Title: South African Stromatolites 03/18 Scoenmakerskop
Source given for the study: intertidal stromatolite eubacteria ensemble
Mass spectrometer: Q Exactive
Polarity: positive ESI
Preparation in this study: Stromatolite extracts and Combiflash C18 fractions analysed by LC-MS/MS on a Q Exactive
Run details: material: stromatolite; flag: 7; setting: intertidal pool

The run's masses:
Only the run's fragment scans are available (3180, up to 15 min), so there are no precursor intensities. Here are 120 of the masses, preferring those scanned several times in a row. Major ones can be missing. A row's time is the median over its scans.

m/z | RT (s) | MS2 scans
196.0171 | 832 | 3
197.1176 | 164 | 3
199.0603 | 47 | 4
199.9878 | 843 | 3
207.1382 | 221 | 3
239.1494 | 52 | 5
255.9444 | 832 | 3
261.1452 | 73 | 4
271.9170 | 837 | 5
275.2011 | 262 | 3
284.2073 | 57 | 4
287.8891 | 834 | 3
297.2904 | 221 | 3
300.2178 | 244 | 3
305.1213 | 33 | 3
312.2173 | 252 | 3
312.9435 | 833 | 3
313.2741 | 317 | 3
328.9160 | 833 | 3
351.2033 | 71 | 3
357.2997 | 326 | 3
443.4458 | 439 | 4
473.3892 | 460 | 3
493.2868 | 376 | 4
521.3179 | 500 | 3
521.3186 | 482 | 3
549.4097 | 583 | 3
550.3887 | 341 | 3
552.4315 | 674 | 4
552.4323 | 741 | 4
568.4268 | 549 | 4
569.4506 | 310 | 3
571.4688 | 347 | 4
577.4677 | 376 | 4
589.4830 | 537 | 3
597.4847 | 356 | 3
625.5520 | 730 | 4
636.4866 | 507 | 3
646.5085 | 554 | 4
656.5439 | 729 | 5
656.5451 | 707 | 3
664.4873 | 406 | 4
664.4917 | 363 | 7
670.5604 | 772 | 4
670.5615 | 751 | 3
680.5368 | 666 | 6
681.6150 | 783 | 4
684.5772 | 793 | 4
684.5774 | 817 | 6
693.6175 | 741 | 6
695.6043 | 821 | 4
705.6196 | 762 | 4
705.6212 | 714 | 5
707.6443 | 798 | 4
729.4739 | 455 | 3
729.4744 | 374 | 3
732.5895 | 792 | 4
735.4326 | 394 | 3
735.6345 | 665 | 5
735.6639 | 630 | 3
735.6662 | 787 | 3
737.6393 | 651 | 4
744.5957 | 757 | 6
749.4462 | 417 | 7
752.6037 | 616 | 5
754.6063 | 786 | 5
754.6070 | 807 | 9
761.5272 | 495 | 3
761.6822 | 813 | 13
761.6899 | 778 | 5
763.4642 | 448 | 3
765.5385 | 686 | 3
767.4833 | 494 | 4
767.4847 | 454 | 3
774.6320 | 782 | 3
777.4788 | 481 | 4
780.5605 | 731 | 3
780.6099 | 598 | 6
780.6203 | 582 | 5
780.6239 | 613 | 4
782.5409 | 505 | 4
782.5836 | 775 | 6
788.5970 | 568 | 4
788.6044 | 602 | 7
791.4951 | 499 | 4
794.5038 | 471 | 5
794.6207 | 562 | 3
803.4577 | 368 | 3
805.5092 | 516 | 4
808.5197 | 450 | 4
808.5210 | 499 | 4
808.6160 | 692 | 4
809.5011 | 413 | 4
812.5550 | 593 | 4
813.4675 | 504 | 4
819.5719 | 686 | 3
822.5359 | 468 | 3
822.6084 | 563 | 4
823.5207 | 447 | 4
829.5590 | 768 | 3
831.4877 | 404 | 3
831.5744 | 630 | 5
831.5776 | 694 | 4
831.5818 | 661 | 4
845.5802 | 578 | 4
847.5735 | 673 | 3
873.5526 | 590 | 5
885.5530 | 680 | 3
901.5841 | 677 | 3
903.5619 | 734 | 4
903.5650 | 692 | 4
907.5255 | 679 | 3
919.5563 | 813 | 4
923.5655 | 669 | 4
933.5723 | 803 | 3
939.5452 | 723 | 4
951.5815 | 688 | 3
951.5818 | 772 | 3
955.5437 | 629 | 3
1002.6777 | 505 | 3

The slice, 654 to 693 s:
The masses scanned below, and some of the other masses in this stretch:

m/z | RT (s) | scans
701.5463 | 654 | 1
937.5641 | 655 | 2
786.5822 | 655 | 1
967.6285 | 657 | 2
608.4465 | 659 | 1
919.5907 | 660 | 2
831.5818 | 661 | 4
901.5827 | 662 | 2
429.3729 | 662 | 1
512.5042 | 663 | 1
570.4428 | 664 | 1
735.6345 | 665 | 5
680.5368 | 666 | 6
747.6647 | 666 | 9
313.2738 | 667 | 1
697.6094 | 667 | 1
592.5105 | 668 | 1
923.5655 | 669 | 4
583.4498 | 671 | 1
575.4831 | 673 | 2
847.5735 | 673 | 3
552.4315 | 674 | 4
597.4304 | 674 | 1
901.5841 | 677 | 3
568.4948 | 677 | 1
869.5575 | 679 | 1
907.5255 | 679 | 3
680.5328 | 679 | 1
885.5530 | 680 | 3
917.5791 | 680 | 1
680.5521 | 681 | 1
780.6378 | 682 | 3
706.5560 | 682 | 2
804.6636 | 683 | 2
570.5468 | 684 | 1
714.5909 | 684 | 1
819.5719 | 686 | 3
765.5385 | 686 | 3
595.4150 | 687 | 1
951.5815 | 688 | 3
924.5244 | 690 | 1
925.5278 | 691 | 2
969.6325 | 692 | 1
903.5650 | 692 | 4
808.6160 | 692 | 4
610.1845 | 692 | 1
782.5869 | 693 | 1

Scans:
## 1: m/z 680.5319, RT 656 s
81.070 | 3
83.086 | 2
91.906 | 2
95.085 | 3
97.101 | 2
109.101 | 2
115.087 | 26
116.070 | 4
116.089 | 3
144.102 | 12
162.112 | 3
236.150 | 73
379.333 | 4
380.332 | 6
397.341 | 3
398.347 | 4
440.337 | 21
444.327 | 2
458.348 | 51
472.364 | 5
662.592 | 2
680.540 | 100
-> By mass alone: 144.102 C7H14NO2+, 116.070 C5H10NO2+, 115.087 C5H11N2O+.

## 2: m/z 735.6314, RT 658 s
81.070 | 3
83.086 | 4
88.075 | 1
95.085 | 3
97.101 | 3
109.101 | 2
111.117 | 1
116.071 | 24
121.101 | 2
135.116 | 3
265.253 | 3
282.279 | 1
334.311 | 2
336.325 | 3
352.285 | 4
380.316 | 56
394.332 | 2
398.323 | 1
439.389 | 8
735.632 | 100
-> By mass alone: 116.071 C5H10NO2+, 97.101 C7H13+, 83.086 C6H11+, 81.070 C6H9+.

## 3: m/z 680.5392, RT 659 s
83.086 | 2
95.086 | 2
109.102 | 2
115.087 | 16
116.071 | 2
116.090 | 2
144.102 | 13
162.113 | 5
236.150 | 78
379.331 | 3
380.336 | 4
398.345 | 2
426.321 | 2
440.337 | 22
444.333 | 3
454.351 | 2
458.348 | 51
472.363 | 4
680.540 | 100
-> By mass alone: 162.113 C7H16NO3+, 144.102 C7H14NO2+, 115.087 C5H11N2O+.

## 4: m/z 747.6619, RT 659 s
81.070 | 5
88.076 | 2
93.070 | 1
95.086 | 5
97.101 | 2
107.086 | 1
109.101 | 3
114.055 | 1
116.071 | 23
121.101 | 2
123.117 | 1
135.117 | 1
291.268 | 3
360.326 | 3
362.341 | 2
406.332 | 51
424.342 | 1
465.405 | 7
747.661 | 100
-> By mass alone: 116.071 C5H10NO2+, 109.101 C8H13+, 95.086 C7H11+, 81.070 C6H9+. Ranked ion formulas (unconfirmed): C46H87N2O5+ 0.37.

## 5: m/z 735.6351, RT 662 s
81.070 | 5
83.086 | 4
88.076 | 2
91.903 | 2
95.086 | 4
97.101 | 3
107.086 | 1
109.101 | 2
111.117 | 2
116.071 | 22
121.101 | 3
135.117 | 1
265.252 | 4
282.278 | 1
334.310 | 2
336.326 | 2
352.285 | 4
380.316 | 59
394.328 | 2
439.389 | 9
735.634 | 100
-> By mass alone: 116.071 C5H10NO2+, 97.101 C7H13+, 95.086 C7H11+, 83.086 C6H11+, 81.070 C6H9+.

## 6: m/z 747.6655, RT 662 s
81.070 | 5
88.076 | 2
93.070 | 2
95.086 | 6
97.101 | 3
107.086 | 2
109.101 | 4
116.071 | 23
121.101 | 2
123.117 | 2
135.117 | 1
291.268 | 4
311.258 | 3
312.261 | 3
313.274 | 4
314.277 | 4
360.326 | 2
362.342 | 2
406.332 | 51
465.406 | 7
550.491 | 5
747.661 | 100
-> By mass alone: 116.071 C5H10NO2+, 109.101 C8H13+, 97.101 C7H13+, 95.086 C7H11+, 81.070 C6H9+.

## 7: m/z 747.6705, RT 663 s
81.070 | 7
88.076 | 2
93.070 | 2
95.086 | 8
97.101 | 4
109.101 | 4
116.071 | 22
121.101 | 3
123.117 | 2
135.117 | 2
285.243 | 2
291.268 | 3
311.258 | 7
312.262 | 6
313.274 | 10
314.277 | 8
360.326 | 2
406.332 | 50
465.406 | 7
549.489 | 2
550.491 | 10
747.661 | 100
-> By mass alone: 116.071 C5H10NO2+, 109.101 C8H13+, 97.101 C7H13+, 95.086 C7H11+, 81.070 C6H9+.

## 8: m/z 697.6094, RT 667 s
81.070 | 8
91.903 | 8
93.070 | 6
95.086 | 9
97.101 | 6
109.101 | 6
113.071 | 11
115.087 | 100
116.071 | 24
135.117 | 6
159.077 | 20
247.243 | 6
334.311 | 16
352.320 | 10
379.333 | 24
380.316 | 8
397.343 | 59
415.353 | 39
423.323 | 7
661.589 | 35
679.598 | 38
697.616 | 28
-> Ion C41H81N2O6+, likely [M+H]+ of C41H80N2O6; structure open.
Candidates for C41H80N2O6 [M+H]+, with the chance of each: CCCCCCCCCCCCCCCC(O)CC(=O)OC(CCCCCCCCCCCCCCC)CC(=O)NC(CCCN)C(=O)O: 0.27; CCCCCCCCCCCCCCCC(O)CC(=O)NCCCC(NC(=O)CC(O)CCCCCCCCCCCCCCC)C(=O)O (in silico): 0.07; CC(C)CCCCCCCCCCCCC(O)CC(=O)NCCCC(NC(=O)CC(O)CCCCCCCCCCCCC(C)C)C(=O)O (in silico): 0.04; not listed: 0.62

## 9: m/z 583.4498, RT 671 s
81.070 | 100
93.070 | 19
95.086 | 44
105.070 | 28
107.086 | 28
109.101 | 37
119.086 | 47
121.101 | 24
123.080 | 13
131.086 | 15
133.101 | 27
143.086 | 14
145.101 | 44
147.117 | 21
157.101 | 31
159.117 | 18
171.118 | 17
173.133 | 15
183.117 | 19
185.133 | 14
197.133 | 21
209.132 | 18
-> C41H59O2+ fits the precursor's mass; [M+H]+ of C41H58O2. Structure not assigned.

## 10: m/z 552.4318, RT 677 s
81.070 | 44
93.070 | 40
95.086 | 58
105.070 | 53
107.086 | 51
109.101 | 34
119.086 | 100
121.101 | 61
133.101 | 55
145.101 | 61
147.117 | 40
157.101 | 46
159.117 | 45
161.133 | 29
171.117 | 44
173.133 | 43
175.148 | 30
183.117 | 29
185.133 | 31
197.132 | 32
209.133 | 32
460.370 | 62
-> By mass alone: 145.101 C11H13+, 133.101 C10H13+, 121.101 C9H13+, 119.086 C9H11+, 95.086 C7H11+. Ranked ion formulas (unconfirmed): C38H54N3+ 0.10.

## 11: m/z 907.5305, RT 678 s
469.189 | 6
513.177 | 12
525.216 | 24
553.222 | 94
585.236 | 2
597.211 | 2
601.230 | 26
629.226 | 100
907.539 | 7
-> Tentative composition C55H72N4NaO6+. This ion alone may not settle the call.

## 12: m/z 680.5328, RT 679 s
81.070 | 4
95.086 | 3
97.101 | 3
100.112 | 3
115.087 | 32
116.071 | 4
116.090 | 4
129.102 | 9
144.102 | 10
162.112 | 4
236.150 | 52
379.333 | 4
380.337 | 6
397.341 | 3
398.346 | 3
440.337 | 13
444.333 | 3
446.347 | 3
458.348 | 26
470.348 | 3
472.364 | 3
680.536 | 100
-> By mass alone: 144.102 C7H14NO2+, 116.071 C5H10NO2+, 115.087 C5H11N2O+, 97.101 C7H13+, 81.070 C6H9+.

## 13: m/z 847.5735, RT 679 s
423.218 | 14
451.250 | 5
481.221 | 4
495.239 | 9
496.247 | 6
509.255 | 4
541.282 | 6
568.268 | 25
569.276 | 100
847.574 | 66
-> Ion C53H75N4O5+, likely [M+H]+ of C53H74N4O5; structure open. This scan alone may not settle the call.

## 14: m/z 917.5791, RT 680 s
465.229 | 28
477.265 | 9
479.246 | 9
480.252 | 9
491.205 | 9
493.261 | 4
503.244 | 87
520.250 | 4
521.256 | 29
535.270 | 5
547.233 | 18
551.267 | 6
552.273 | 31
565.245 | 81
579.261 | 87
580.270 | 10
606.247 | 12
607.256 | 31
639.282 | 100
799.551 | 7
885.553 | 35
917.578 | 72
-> Neutral losses: CH4O to 885.553. Tentative composition C56H77N4O7+.
Candidates for C56H76N4O7 [M+H]+, with the chance of each: C=Cc1c(C)c2cc3nc(c4c5nc(cc6[nH]c(cc1[nH]2)c(C)c6CC)C(C)=C5C(=O)OC4(OC)C(=O)OC)C(CCC(=O)OCC=C(C)CCCC(C)CCCC(C)CCCC(C)C)C3C: 0.27; C=Cc1c2[nH]c(c1C)C=C1N=C(C(=C(O)C(=O)OC)C3=NC(=CC4=NC(=C2)C(C)=C4CC)C(C)=C3C(=O)OC)C(CCC(=O)OCC=C(C)CCCC(C)CCCC(C)CCCC(C)C)C1C: 0.04; not listed: 0.69

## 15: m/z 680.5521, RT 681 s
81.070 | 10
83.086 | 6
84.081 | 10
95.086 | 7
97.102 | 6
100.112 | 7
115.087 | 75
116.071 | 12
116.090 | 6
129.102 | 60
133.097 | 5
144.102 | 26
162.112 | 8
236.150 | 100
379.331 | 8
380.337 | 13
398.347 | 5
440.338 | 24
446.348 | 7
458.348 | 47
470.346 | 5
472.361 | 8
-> By mass alone: 144.102 C7H14NO2+, 129.102 C6H13N2O+, 116.071 C5H10NO2+, 115.087 C5H11N2O+, 84.081 C5H10N+.

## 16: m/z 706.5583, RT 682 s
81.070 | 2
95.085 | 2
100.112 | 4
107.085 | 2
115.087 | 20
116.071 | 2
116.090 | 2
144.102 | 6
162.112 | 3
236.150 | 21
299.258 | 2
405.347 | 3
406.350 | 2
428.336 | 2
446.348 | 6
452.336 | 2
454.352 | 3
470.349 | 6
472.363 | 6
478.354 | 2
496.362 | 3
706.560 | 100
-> Tentative composition C40H77NNaO7+.

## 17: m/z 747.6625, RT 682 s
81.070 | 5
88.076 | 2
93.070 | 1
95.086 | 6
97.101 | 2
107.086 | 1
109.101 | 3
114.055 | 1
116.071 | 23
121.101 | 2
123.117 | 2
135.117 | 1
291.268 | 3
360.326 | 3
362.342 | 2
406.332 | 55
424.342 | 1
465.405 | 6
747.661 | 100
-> By mass alone: 116.071 C5H10NO2+, 109.101 C8H13+, 95.086 C7H11+, 81.070 C6H9+. Ranked ion formulas (unconfirmed): C46H87N2O5+ 0.36.

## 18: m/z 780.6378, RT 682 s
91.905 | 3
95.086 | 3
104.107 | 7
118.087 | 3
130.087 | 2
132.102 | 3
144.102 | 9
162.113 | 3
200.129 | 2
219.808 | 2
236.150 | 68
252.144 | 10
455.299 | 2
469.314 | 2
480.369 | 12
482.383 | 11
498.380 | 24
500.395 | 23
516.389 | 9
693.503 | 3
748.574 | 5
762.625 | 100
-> Neutral losses: H2O to 762.625. By mass alone: 144.102 C7H14NO2+, 104.107 C5H14NO+.

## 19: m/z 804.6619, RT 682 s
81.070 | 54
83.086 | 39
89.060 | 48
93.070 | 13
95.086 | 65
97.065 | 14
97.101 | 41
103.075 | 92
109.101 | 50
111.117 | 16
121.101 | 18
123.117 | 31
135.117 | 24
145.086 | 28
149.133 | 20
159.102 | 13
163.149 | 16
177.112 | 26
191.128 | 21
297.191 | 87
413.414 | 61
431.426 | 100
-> By mass alone: 109.101 C8H13+, 103.075 C5H11O2+, 95.086 C7H11+, 89.060 C4H9O2+, 81.070 C6H9+.

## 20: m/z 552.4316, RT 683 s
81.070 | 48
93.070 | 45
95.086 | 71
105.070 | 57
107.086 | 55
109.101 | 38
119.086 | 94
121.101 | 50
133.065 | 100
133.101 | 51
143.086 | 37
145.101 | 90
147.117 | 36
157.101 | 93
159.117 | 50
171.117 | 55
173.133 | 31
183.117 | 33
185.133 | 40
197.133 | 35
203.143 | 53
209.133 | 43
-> By mass alone: 157.101 C12H13+, 145.101 C11H13+, 119.086 C9H11+, 105.070 C8H9+, 95.086 C7H11+.

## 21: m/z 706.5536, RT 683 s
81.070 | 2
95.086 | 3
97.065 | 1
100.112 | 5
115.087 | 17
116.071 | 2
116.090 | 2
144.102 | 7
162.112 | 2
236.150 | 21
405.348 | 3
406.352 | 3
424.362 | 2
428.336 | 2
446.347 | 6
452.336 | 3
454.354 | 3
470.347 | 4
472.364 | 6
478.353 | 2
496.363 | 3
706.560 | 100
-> By mass alone: 144.102 C7H14NO2+, 115.087 C5H11N2O+, 100.112 C6H14N+, 95.086 C7H11+, 81.070 C6H9+.

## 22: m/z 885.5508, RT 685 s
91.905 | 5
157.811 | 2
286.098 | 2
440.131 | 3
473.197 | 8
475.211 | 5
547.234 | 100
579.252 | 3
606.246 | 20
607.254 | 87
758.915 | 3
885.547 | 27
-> Ion C55H73N4O6+, likely [M+H]+ of C55H72N4O6; structure open. Likely class: Tetrapyrroles and derivatives.
Candidates for C55H72N4O6 [M+H]+, with the chance of each: Pheophytin-b, C=Cc1c(C)c2cc3nc(c4c5[nH]c(cc6nc(cc1[nH]2)C(C=O)=C6CC)c(C)c5C(=O)C4C(=O)OC)C(CCC(=O)OCC=C(C)CCCC(C)CCCC(C)CCCC(C)C)C3C: 0.57; not listed: 0.43

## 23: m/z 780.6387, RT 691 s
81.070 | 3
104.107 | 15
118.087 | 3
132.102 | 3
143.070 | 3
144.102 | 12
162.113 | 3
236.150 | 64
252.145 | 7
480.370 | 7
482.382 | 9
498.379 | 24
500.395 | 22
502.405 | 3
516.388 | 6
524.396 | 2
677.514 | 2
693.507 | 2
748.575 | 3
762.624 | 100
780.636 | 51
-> By mass alone: 144.102 C7H14NO2+, 104.107 C5H14NO+.

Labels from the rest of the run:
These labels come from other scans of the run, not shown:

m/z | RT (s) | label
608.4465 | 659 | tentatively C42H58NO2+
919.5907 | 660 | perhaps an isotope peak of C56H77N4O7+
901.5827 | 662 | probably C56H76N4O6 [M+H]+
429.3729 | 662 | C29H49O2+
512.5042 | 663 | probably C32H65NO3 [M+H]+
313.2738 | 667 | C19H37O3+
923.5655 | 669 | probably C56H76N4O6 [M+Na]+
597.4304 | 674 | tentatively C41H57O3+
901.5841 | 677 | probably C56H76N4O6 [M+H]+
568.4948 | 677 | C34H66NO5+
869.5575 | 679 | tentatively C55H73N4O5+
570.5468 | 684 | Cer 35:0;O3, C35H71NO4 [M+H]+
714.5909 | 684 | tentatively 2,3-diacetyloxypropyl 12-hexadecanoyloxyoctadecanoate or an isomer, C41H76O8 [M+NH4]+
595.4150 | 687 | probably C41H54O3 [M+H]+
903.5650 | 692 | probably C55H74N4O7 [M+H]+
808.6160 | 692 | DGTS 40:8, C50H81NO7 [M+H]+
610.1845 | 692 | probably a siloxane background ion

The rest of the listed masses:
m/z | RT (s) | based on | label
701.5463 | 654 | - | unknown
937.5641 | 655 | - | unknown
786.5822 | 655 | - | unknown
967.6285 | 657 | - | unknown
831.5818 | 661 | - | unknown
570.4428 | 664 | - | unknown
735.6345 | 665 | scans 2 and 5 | unknown
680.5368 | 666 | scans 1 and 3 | unknown
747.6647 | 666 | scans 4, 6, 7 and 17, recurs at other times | unknown (perhaps background, or a peak's tail)
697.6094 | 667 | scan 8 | probably C41H80N2O6 [M+H]+
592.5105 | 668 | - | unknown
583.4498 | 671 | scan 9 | probably C41H58O2 [M+H]+
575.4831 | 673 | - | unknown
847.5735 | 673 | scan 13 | probably C53H74N4O5 [M+H]+
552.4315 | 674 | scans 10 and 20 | unknown
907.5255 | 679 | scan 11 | tentatively C55H72N4NaO6+
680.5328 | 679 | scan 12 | unknown
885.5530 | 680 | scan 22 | probably C55H72N4O6 [M+H]+
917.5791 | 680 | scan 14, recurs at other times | tentatively C56H77N4O7+ (perhaps background, or a peak's tail)
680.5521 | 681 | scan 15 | unknown
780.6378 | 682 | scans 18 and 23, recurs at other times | unknown (perhaps background, or a peak's tail)
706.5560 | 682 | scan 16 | tentatively C40H77NNaO7+
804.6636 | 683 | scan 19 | unknown
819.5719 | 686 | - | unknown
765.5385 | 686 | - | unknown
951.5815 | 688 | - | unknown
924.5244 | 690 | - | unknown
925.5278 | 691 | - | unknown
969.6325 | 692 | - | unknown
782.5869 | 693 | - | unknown